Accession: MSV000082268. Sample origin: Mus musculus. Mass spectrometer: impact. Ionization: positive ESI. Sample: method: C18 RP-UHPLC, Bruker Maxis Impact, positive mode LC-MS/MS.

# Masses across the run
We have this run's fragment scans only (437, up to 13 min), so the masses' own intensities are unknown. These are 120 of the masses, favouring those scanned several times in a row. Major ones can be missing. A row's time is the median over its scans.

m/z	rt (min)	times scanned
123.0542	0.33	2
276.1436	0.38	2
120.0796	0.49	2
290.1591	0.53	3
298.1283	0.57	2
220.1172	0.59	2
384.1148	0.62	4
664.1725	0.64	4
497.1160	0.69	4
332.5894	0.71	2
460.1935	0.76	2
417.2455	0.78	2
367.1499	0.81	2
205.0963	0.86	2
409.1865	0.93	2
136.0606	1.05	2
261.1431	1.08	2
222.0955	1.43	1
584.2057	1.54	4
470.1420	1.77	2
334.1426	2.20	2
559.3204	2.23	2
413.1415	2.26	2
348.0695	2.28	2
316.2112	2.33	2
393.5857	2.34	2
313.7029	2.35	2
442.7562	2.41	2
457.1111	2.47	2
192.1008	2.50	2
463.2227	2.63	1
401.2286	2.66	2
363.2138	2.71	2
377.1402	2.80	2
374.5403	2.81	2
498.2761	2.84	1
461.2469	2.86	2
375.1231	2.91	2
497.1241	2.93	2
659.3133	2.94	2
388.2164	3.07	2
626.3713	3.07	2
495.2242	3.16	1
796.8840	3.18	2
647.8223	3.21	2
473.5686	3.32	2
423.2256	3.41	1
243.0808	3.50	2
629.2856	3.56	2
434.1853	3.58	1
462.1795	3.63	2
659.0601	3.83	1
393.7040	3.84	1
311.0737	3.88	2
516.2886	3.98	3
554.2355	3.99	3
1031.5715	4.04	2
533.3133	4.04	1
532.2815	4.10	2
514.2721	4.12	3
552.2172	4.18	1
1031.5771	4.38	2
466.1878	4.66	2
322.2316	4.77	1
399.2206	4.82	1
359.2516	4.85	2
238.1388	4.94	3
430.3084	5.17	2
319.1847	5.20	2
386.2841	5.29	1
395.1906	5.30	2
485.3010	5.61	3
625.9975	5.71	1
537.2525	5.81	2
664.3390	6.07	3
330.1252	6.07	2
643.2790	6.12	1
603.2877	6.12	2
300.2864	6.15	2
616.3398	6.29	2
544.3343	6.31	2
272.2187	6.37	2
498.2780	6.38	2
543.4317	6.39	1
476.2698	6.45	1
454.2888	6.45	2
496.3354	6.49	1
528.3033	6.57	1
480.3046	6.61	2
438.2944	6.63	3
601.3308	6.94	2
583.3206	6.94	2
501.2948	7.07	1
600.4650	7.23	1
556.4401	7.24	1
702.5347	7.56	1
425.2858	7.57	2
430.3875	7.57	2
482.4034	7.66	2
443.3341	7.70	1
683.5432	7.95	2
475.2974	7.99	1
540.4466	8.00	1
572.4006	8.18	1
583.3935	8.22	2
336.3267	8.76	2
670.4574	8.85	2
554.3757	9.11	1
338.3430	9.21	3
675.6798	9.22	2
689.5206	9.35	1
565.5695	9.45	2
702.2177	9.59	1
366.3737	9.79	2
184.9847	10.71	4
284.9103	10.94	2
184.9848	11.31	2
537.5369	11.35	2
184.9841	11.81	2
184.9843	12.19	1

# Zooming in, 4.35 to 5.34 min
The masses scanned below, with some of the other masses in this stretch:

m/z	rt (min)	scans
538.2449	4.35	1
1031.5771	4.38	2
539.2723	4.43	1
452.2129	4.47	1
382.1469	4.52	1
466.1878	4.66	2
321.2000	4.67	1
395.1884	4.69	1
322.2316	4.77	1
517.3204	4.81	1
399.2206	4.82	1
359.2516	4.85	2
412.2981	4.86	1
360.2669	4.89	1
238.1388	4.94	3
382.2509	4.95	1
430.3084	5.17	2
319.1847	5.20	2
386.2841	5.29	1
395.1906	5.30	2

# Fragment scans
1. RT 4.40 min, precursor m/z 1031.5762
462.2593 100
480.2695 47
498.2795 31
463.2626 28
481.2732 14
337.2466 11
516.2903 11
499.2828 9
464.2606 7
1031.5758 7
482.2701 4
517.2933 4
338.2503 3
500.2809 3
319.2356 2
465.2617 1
The ion is C52H91N2O14S2+. Estimated probability 1.00. Class: Steroids and steroid derivatives.

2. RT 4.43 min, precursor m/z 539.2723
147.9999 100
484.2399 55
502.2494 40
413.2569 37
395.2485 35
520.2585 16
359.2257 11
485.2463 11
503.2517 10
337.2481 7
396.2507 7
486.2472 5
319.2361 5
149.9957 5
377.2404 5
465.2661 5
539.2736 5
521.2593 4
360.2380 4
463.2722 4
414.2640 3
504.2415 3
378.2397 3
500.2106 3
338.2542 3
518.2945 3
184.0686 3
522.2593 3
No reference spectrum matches. Ranked ion formulas (unconfirmed): C27H43N2O7S+, score 0.11.

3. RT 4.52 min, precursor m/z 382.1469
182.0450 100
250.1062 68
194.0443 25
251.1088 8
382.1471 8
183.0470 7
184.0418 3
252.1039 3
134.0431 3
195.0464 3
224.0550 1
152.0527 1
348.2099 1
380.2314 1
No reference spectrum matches. Ranked ion formulas (unconfirmed): C18H24NO8+, score 0.40. Precursor loses C5H8O4 to 250.1062.

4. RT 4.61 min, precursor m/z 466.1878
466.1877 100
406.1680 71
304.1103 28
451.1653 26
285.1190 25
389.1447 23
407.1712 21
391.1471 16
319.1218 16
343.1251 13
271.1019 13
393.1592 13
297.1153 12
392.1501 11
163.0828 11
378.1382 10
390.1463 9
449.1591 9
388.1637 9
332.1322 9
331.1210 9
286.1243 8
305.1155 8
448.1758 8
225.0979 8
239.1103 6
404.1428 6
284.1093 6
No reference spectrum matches. Ranked ion formulas (unconfirmed): C19H32NO12+, score 0.68. Under C19H32NO12+: fragments: 449.1591 C19H29O12+, 448.1758 C19H30NO11+, 406.1680 C17H28NO10+, 392.1501 C16H26NO10+, 389.1447 C17H25O10+, 378.1382 C15H24NO10+, 332.1322 C14H22NO8+, 331.1210 C11H23O11+, 319.1218 C10H23O11+, 297.1153 C11H21O9+, 284.1093 C13H18NO6+, 271.1019 C9H19O9+, 239.1103 C9H19O7+. Precursor loses NH3 to 449.1591, H2O to 448.1758, C2H4O2 to 406.1680.

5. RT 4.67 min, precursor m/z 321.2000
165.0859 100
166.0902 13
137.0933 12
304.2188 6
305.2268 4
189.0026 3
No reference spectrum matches. Ranked ion formulas (unconfirmed): C14H29N2O6+, score 0.12.

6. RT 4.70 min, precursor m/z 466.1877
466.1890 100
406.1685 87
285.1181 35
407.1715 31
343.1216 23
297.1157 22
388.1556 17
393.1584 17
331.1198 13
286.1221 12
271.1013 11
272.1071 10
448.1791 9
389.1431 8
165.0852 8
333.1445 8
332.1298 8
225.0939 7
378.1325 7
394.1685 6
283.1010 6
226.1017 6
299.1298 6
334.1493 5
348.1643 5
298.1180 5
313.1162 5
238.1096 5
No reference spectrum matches. No formula scored well. Precursor loses C2H4O2 to 406.1685.

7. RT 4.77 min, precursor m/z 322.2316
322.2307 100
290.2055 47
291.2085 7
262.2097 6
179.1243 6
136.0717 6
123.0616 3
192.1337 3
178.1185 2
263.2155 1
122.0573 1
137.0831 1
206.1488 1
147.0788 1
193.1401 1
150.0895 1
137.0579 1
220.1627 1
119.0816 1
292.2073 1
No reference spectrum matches. No formula scored well. Precursor loses CH4O to 290.2055, C2H4O2 to 262.2097.

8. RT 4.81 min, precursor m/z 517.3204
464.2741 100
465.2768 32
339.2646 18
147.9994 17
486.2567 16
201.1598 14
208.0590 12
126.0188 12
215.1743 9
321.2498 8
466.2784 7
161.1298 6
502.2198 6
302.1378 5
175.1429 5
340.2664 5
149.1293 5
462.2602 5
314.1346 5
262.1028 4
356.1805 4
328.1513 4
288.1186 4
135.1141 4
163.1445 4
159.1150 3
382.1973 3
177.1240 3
Ion formula probably C27H49O7S+. This spectrum alone may not be enough to confirm it. Estimated probability 0.61.
Assigned peaks: 339.2646 C24H35O+; 161.1298 C12H17+

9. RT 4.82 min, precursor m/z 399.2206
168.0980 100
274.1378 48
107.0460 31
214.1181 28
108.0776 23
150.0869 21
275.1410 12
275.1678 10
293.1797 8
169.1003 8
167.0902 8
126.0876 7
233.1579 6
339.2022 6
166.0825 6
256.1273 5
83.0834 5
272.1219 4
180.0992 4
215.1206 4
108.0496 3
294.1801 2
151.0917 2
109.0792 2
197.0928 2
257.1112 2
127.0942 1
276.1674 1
Ion formula probably C23H31N2O4+. This scan alone may not settle the call.

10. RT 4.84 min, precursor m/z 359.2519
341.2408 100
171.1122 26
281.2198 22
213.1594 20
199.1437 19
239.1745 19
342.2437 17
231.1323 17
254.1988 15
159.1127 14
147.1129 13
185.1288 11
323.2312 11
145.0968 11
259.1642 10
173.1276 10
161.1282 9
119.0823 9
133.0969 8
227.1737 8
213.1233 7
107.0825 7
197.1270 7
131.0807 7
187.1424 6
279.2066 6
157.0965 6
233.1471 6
The ion is C23H35O3+. This scan alone may not settle the call. Some main peaks are unassigned, so the spectrum may be mixed.

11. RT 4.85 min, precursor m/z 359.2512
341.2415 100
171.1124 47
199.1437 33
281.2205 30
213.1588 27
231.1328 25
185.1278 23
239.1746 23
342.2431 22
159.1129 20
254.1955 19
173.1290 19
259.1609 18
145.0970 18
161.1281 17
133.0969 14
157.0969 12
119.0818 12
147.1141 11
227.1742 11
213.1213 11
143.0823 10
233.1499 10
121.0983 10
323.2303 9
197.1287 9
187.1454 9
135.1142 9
The ion is C23H35O3+. This scan alone may not settle the call. Some main peaks are unassigned, so the spectrum may be mixed.

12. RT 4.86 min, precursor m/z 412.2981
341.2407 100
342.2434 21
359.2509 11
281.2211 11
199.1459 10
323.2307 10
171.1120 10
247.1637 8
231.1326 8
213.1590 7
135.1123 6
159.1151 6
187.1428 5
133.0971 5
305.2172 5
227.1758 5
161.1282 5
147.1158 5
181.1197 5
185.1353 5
Ion formula probably C23H42NO5+. This scan alone may not settle the call. Some main peaks are unassigned, so the spectrum may be mixed.

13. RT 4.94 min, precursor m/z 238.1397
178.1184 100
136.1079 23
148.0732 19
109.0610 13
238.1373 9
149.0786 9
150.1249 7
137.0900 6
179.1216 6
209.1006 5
Ion formula probably C13H20NO3+. This scan alone may not settle the call. Some main peaks are unassigned, so the spectrum may be mixed.

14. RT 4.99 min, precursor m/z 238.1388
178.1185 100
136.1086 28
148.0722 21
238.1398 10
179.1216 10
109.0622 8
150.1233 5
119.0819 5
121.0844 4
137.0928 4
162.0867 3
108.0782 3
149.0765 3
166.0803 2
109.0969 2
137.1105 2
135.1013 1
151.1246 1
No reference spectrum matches. Ranked ion formulas (unconfirmed): C8H20N3O5+, score 0.30. Precursor loses C2H4O2 to 178.1185.

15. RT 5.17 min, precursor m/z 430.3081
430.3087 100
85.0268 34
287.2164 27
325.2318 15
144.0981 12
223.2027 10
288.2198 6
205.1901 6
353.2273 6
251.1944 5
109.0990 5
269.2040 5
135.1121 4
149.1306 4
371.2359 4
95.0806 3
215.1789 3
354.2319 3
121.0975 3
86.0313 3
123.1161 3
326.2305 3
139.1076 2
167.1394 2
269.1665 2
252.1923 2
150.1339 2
The ion is C23H44NO6+. Estimated probability 1.00.
Assigned peaks: 430.3087 C23H44NO6+ (precursor); 371.2359 C20H35O6+ (loss of C3H9N); 353.2273 C20H33O5+; 326.2305 C18H32NO4+; 325.2318 C19H33O4+; 287.2164 C16H31O4+; 252.1923 C15H26NO2+; 223.2027 C15H27O+; 215.1789 C16H23+; 149.1306 C11H17+; 123.1161 C9H15+; 109.0990 C8H13+; 85.0268 C4H5O2+

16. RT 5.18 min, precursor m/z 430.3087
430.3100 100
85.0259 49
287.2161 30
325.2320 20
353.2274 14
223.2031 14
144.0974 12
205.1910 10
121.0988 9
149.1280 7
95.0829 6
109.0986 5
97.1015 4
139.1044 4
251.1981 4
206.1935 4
Ion formula probably C23H44NO6+. Estimated probability 0.88.
Assigned peaks: 430.3100 C23H44NO6+ (precursor); 353.2274 C20H33O5+; 325.2320 C19H33O4+; 287.2161 C16H31O4+; 251.1981 C16H27O2+; 223.2031 C15H27O+; 205.1910 C15H25+; 121.0988 C9H13+; 109.0986 C8H13+; 97.1015 C7H13+; 95.0829 C7H11+; 85.0259 C4H5O2+

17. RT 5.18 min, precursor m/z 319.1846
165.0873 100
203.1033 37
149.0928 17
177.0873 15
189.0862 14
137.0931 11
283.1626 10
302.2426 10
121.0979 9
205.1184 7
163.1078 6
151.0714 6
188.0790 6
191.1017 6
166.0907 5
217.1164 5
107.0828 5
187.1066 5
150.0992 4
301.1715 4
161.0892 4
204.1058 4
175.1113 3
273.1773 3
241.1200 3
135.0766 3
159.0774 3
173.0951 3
Ion formula probably C19H27O4+. This scan alone may not settle the call. Some main peaks are unassigned, so the spectrum may be mixed.

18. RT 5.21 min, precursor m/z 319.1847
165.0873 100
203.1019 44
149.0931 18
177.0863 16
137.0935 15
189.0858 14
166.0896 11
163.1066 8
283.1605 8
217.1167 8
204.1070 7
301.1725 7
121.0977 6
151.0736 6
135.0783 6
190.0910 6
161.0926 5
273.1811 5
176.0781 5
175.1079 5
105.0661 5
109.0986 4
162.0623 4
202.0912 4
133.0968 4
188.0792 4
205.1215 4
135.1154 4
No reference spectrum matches. Ranked ion formulas (unconfirmed): C14H27N2O6+, score 0.65. If right, neutral C14H26N2O6, [M+H]+. Under C14H27N2O6+: assigned ions: 301.1725 C14H25N2O5+, 283.1605 C14H23N2O4+, 273.1811 C13H25N2O4+, 217.1167 C9H17N2O4+, 205.1215 C13H17O2+, 203.1019 C8H15N2O4+, 189.0858 C7H13N2O4+, 177.0863 C6H13N2O4+, 175.1079 C7H15N2O3+, 165.0873 C5H13N2O4+, 163.1066 C6H15N2O3+, 161.0926 C6H13N2O3+, 151.0736 C9H11O2+, 149.0931 C10H13O+, 137.0935 C9H13O+, 135.0783 C9H11O+, 133.0968 C5H13N2O2+, 121.0977 C4H13N2O2+, 109.0986 C8H13+, 105.0661 C3H9N2O2+.

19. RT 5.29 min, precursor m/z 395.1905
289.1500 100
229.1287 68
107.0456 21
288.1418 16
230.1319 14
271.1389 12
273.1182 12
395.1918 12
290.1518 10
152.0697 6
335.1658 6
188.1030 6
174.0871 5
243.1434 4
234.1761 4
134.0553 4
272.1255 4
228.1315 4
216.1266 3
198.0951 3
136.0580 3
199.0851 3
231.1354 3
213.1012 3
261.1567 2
Ion C23H27N2O4+, likely [M+H]+ of C23H26N2O4; structure open. Estimated probability 0.88.
Assigned peaks: 395.1918 C23H27N2O4+ (precursor); 289.1500 C16H21N2O3+; 273.1182 C15H17N2O3+; 271.1389 C16H19N2O2+; 152.0697 C8H10NO2+; 107.0456 C2H7N2O3+

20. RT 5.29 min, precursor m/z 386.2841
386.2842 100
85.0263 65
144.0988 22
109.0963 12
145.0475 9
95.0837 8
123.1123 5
Ion formula probably C21H40NO5+. This scan alone may not settle the call. Estimated probability 0.54.
Assigned peaks: 386.2842 C21H40NO5+ (precursor); 145.0475 C6H9O4+; 95.0837 C7H11+; 85.0263 C4H5O2+

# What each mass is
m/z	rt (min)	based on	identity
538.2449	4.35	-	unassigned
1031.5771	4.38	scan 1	C52H91N2O14S2+
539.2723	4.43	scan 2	unassigned
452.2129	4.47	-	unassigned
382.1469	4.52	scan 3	unassigned
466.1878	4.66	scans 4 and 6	unassigned
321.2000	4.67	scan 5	unassigned
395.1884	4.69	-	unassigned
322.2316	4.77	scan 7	unassigned
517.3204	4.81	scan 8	tentatively C27H49O7S+
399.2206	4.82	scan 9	tentatively C23H31N2O4+
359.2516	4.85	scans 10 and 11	probably C23H35O3+ (the spectrum may be mixed)
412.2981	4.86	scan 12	tentatively C23H42NO5+ (the spectrum may be mixed)
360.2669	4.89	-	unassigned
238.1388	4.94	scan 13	tentatively C13H20NO3+ (the spectrum may be mixed)
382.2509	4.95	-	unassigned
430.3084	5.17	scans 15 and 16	C23H44NO6+
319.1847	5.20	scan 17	tentatively C19H27O4+ (the spectrum may be mixed)
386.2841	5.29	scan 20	tentatively C21H40NO5+
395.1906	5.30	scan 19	probably C23H26N2O4 [M+H]+